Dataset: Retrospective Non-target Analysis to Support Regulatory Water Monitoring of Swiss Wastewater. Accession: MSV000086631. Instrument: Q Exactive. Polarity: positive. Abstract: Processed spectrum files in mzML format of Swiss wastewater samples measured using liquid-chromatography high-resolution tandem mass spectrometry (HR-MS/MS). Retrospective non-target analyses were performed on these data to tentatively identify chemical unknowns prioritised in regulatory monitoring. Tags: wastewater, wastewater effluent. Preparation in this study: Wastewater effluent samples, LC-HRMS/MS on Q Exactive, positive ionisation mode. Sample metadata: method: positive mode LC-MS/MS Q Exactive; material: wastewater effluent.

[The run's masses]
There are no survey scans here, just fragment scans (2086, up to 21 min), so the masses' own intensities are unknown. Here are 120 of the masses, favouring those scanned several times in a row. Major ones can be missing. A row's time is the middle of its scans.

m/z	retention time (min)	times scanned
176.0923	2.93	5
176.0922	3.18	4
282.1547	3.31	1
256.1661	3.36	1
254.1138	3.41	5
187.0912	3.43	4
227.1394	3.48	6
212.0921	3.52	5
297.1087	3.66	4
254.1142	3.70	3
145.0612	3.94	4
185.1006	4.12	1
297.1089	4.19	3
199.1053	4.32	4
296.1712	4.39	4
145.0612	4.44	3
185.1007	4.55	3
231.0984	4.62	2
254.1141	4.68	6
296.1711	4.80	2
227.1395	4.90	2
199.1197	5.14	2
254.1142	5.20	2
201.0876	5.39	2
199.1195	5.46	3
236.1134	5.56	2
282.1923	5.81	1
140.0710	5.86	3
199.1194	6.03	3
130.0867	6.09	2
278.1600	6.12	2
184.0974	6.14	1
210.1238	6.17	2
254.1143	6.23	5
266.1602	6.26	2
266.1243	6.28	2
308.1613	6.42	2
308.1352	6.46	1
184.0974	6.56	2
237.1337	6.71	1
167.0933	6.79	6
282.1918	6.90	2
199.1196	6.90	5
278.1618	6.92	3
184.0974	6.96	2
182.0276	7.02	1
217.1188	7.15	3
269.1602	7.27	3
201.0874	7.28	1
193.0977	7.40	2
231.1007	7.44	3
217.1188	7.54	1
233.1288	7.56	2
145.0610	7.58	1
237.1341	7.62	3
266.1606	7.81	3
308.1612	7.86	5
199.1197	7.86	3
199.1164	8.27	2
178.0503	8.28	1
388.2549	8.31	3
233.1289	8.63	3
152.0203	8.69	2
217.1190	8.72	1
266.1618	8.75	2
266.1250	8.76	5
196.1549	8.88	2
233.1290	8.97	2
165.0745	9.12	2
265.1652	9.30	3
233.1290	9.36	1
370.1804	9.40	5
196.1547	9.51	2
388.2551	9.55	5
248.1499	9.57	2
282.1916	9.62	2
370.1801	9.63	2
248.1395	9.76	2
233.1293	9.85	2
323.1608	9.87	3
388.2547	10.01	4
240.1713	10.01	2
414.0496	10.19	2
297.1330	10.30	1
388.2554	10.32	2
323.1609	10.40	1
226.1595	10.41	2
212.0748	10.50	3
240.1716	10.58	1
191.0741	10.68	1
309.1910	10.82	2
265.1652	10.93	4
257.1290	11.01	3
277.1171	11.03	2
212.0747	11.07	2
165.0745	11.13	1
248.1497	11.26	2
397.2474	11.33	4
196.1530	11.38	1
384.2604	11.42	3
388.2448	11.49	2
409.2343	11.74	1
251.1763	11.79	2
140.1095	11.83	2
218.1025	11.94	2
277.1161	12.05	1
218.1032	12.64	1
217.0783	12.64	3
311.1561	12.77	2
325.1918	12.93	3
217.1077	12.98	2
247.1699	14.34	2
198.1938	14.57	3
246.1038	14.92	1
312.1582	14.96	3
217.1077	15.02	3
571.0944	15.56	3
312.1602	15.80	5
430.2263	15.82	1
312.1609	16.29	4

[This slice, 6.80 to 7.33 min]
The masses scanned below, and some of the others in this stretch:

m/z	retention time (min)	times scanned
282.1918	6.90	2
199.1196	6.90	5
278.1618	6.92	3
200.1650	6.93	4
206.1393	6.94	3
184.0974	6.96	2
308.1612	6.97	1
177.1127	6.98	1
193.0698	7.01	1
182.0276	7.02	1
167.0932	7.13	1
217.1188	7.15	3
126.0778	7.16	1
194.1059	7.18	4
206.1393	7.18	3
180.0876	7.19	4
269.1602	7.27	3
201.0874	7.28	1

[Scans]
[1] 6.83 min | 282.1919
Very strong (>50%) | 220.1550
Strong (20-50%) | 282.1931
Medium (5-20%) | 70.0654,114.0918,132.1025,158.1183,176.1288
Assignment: Ion formula C12H28NO6+; adduct and structure open. Confidence 0.99.
Fragment ions:
70.0654: C4H8N+
114.0918: C6H12NO+
132.1025: C6H14NO2+
176.1288: C8H18NO3+
220.1550: C10H22NO4+ (loss of C2H6O2)
282.1931: precursor

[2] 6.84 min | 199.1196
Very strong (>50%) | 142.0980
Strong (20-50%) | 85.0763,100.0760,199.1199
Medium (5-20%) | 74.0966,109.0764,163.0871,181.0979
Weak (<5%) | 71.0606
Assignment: Tentatively Mebicar, CN1C(=O)N(C)C2C1N(C)C(=O)N2C (C8H14N4O2, [M+H]+). Confidence 0.57. Likely class: Azolidines.
Chance of each structure for C8H14N4O2 [M+H]+:
Mebicar, CN1C(=O)N(C)C2C1N(C)C(=O)N2C: 0.57
none of these: 0.43
Fragment ions:
71.0606: C3H7N2+
74.0966: C4H12N+
85.0763: C4H9N2+
100.0760: C5H10NO+ (loss of C3H5N3O)
109.0764: C6H9N2+ (loss of C2H6N2O2)
142.0980: C6H12N3O+ (loss of C2H3NO)
199.1199: precursor

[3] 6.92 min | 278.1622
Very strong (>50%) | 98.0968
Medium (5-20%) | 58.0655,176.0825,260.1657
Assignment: Low-mass fragments fit 98.0968 C6H12N+, 58.0655 C3H8N+. No formula scored well. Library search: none.

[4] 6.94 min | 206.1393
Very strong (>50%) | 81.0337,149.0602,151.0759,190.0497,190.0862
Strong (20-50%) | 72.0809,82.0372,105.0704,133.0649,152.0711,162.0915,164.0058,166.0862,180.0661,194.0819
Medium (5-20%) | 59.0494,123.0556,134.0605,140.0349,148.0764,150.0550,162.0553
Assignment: Ion formula probably C9H20NO4+. Much of the strong signal is not assigned to this ion.

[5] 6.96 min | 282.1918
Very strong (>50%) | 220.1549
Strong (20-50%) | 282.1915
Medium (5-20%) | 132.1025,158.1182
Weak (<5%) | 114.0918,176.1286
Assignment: Tentatively 2-[2-[bis[2-(2-hydroxyethoxy)ethyl]amino]ethoxy]ethanol, OCCOCCN(CCOCCO)CCOCCO (C12H27NO6, [M+H]+). Confidence 0.60.
Chance of each structure for C12H27NO6 [M+H]+:
2-[2-[bis[2-(2-hydroxyethoxy)ethyl]amino]ethoxy]ethanol, OCCOCCN(CCOCCO)CCOCCO: 0.60
1-[1-[bis[1-(1-hydroxyethoxy)ethyl]amino]ethoxy]ethanol, CC(O)OC(C)N(C(C)OC(C)O)C(C)OC(C)O: 0.06
none of these: 0.34
Fragment ions:
114.0918: C6H12NO+
132.1025: C6H14NO2+
176.1286: C8H18NO3+
220.1549: C10H22NO4+ (loss of C2H6O2)
282.1915: precursor

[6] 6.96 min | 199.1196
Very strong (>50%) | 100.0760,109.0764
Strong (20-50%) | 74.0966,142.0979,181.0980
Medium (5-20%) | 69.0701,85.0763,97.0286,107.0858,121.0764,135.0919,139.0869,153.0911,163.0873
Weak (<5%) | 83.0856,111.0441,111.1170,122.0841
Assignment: Likely formula C8H14N4O2 ([M+H]+, ion C8H15N4O2+). Confidence 0.94.
Chance of each structure for C8H14N4O2 [M+H]+:
Mebicar, CN1C(=O)N(C)C2C1N(C)C(=O)N2C: 0.06
CCN(CC)C(=O)Nc1nonc1C (in silico): 0.04
none of these: 0.90
Fragment ions:
69.0701: C5H9+
74.0966: C4H12N+
83.0856: C6H11+
85.0763: C4H9N2+
97.0286: C5H5O2+
100.0760: C5H10NO+ (loss of C3H5N3O)
109.0764: C6H9N2+ (loss of C2H6N2O2)
111.0441: C6H7O2+ (loss of C2H8N4)
121.0764: C7H9N2+ (loss of CH6N2O2)
139.0869: C7H11N2O+ (loss of CH4N2O)
142.0979: C6H12N3O+ (loss of C2H3NO)

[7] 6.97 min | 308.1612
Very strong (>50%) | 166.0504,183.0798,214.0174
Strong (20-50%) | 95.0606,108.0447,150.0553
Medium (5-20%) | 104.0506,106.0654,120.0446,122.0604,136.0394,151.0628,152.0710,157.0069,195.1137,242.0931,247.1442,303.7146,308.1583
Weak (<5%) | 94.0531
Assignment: Low-mass fragments fit 152.0710 C8H10NO2+, 136.0394 C7H6NO2+, 122.0604 C7H8NO+, 108.0447 C6H6NO+, 106.0654 C7H8N+, 95.0606 C5H7N2+. No formula scored well. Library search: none.

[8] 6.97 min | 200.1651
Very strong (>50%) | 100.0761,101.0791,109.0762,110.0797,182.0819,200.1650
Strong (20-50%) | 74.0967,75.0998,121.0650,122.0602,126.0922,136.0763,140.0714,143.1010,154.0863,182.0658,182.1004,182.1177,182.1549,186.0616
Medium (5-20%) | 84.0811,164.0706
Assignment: Likely formula C11H21NO2 ([M+H]+, ion C11H22NO2+).

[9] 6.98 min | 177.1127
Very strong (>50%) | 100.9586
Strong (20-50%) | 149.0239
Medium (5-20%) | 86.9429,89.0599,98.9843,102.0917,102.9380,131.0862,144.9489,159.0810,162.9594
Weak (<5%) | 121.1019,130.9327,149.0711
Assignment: Ion formula probably C8H17O4+. This spectrum alone may not be enough to confirm it. Much of the strong signal is not assigned to this ion.

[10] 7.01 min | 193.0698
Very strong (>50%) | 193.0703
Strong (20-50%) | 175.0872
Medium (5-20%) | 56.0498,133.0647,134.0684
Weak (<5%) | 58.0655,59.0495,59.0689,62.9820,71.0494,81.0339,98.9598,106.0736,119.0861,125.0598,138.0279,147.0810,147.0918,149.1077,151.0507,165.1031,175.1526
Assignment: Low-mass fragments fit 125.0598 C7H9O2+, 119.0861 C9H11+, 81.0339 C5H5O+, 71.0494 C4H7O+, 59.0495 C3H7O+, 58.0655 C3H8N+, 56.0498 C3H6N+. No formula scored well. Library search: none.

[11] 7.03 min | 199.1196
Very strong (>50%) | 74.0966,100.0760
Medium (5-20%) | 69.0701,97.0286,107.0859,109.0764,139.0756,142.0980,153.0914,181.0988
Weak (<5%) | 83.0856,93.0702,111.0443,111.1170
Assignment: Likely formula C8H14N4O2 ([M+H]+, ion C8H15N4O2+). Confidence 0.92.
Fragment ions:
69.0701: C5H9+
74.0966: C4H12N+
83.0856: C6H11+
97.0286: C5H5O2+
100.0760: C5H10NO+ (loss of C3H5N3O)
109.0764: C6H9N2+ (loss of C2H6N2O2)
111.0443: C6H7O2+ (loss of C2H8N4)
142.0980: C6H12N3O+ (loss of C2H3NO)

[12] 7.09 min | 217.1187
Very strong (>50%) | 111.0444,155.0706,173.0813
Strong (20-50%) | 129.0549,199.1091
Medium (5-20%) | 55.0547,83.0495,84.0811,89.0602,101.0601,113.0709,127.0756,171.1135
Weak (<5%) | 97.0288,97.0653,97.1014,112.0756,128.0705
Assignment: Ion formula probably C9H17N2O4+. Another ion of the same compound would help confirm this. Confidence 0.72.
Fragment ions:
55.0547: C4H7+
83.0495: C5H7O+
84.0811: C5H10N+
89.0602: C4H9O2+
97.0288: C5H5O2+
97.0653: C6H9O+
97.1014: C7H13+
101.0601: C5H9O2+
111.0444: C6H7O2+
112.0756: C6H10NO+
113.0709: C5H9N2O+
127.0756: C7H11O2+ (loss of C2H6N2O2)
128.0705: C6H10NO2+ (loss of C3H7NO2)
129.0549: C6H9O3+ (loss of C3H8N2O)
155.0706: C8H11O3+ (loss of CH6N2O)
171.1135: C8H15N2O2+ (loss of CH2O2)
173.0813: C8H13O4+ (loss of CH4N2)
199.1091: C9H15N2O3+ (loss of H2O)

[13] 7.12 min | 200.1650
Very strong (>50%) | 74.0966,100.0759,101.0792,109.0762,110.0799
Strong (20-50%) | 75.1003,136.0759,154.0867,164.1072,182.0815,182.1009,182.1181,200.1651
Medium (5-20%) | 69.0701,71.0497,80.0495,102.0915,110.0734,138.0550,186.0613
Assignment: Ion formula probably C11H22NO2+.

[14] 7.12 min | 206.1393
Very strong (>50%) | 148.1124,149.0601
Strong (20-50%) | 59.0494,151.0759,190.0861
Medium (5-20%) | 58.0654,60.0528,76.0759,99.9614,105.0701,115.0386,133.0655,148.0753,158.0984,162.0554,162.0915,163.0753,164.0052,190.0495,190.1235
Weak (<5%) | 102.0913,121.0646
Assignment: Ion formula probably C9H20NO4+. This spectrum alone may not be enough to confirm it. Much of the strong signal is not assigned to this ion.

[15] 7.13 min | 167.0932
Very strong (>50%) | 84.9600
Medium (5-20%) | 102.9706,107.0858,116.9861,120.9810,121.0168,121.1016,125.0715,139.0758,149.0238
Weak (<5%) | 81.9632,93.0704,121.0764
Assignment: Ion formula C7H11N4O+; adduct and structure open. A better scan would help confirm this. Much of the strong signal is not assigned to this ion.

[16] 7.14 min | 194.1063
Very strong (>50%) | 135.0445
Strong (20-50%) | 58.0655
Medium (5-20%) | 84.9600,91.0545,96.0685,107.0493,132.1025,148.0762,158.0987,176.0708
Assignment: Low-mass fragments fit 58.0655 C3H8N+. No formula scored well. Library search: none.

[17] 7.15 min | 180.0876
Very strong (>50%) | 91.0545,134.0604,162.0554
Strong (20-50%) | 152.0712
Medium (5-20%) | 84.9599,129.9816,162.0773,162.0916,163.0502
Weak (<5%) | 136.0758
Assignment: Neutral losses: H2O to 162.0773. No formula scored well. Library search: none.

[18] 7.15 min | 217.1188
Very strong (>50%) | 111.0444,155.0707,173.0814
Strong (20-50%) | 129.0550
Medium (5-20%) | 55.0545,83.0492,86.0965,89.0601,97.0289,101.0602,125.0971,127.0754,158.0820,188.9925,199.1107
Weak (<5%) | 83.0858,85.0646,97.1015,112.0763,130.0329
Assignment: Ion formula probably C9H17N2O4+. Another ion of the same compound would help confirm this. Confidence 0.76.
Fragment ions:
55.0545: C4H7+
83.0492: C5H7O+
83.0858: C6H11+
85.0646: C5H9O+
86.0965: C5H12N+
89.0601: C4H9O2+
97.0289: C5H5O2+
97.1015: C7H13+
101.0602: C5H9O2+
111.0444: C6H7O2+
112.0763: C6H10NO+
125.0971: C8H13O+ (loss of CH4N2O3)
127.0754: C7H11O2+ (loss of C2H6N2O2)
129.0550: C6H9O3+ (loss of C3H8N2O)
155.0707: C8H11O3+ (loss of CH6N2O)
158.0820: C7H12NO3+ (loss of C2H5NO)
173.0814: C8H13O4+ (loss of CH4N2)

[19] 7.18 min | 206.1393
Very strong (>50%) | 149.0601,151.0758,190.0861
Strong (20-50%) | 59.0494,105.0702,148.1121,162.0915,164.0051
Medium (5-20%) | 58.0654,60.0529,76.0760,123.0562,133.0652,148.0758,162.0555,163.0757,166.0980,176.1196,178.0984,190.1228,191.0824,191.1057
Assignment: Ion formula probably C9H20NO4+. This spectrum alone may not be enough to confirm it. Much of the strong signal is not assigned to this ion.

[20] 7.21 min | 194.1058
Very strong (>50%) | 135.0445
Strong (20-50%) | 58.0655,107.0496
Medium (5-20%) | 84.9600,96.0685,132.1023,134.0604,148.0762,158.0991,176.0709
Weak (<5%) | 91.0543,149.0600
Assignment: Low-mass fragments fit 58.0655 C3H8N+. No formula scored well. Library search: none.

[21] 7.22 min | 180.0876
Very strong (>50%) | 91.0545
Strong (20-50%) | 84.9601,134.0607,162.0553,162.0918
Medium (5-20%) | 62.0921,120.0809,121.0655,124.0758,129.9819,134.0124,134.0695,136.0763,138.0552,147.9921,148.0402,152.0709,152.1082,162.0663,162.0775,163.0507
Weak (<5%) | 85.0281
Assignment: Neutral losses: H2O to 162.0775. Low-mass fragments fit 162.0775 C7H8N5+, 138.0552 C7H8NO2+, 124.0758 C7H10NO+, 120.0809 C8H10N+. No formula scored well. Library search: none.

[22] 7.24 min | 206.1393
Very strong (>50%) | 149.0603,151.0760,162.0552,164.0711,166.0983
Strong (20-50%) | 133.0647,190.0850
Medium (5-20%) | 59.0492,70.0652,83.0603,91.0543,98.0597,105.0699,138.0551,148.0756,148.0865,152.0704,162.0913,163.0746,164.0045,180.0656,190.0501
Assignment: Low-mass fragments fit 83.0603 C4H7N2+, 70.0652 C4H8N+, 59.0492 C3H7O+. No formula scored well. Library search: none.

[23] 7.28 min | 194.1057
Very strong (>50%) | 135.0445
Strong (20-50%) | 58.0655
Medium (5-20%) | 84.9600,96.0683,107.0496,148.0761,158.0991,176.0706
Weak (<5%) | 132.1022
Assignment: Low-mass fragments fit 58.0655 C3H8N+. No formula scored well. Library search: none.

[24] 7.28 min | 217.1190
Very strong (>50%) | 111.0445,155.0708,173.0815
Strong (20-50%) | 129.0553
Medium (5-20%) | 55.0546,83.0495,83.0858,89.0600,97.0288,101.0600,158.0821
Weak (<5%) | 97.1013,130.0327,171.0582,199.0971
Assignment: Ion formula probably C9H17N2O4+. Another ion of the same compound would help confirm this. Confidence 0.77.
Fragment ions:
55.0546: C4H7+
83.0495: C5H7O+
83.0858: C6H11+
89.0600: C4H9O2+
97.0288: C5H5O2+
97.1013: C7H13+
101.0600: C5H9O2+
111.0445: C6H7O2+
129.0553: C6H9O3+ (loss of C3H8N2O)
155.0708: C8H11O3+ (loss of CH6N2O)
158.0821: C7H12NO3+ (loss of C2H5NO)
173.0815: C8H13O4+ (loss of CH4N2)

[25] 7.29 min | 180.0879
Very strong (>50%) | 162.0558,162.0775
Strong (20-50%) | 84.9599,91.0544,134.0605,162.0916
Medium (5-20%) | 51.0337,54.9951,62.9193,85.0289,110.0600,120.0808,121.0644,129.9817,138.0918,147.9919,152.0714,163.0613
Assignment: Neutral losses: H2O to 162.0775. Low-mass fragments fit 162.0775 C7H8N5+, 138.0918 C8H12NO+, 120.0808 C8H10N+, 110.0600 C6H8NO+. No formula scored well. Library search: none.

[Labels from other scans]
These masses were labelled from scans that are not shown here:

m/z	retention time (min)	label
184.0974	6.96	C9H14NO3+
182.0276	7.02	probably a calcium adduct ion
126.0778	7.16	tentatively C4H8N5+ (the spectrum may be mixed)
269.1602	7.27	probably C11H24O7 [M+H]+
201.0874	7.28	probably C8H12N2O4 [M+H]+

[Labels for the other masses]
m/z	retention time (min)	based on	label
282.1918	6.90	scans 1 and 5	tentatively 2-[2-[bis[2-(2-hydroxyethoxy)ethyl]amino]ethoxy]ethanol, C12H27NO6 [M+H]+, usually a lab contaminant
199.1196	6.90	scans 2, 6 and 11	tentatively Mebicar, C8H14N4O2 [M+H]+
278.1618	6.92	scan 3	unknown
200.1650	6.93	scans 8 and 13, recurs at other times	probably C11H21NO2 [M+H]+ (perhaps background, or a peak's tail)
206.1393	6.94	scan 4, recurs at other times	tentatively C9H20NO4+ (the spectrum may be mixed) (perhaps background, or a peak's tail)
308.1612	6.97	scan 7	unknown
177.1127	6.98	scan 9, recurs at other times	tentatively C8H17O4+ (the spectrum may be mixed) (perhaps background, or a peak's tail)
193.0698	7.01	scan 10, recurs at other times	unknown (perhaps background, or a peak's tail)
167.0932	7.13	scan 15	probably C7H11N4O+ (the spectrum may be mixed)
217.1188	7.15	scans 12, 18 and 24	tentatively C9H17N2O4+
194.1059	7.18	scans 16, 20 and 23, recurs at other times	unknown (perhaps background, or a peak's tail)
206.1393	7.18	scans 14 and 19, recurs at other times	tentatively C9H20NO4+ (the spectrum may be mixed) (perhaps background, or a peak's tail)
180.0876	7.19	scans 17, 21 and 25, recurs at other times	unknown (perhaps background, or a peak's tail)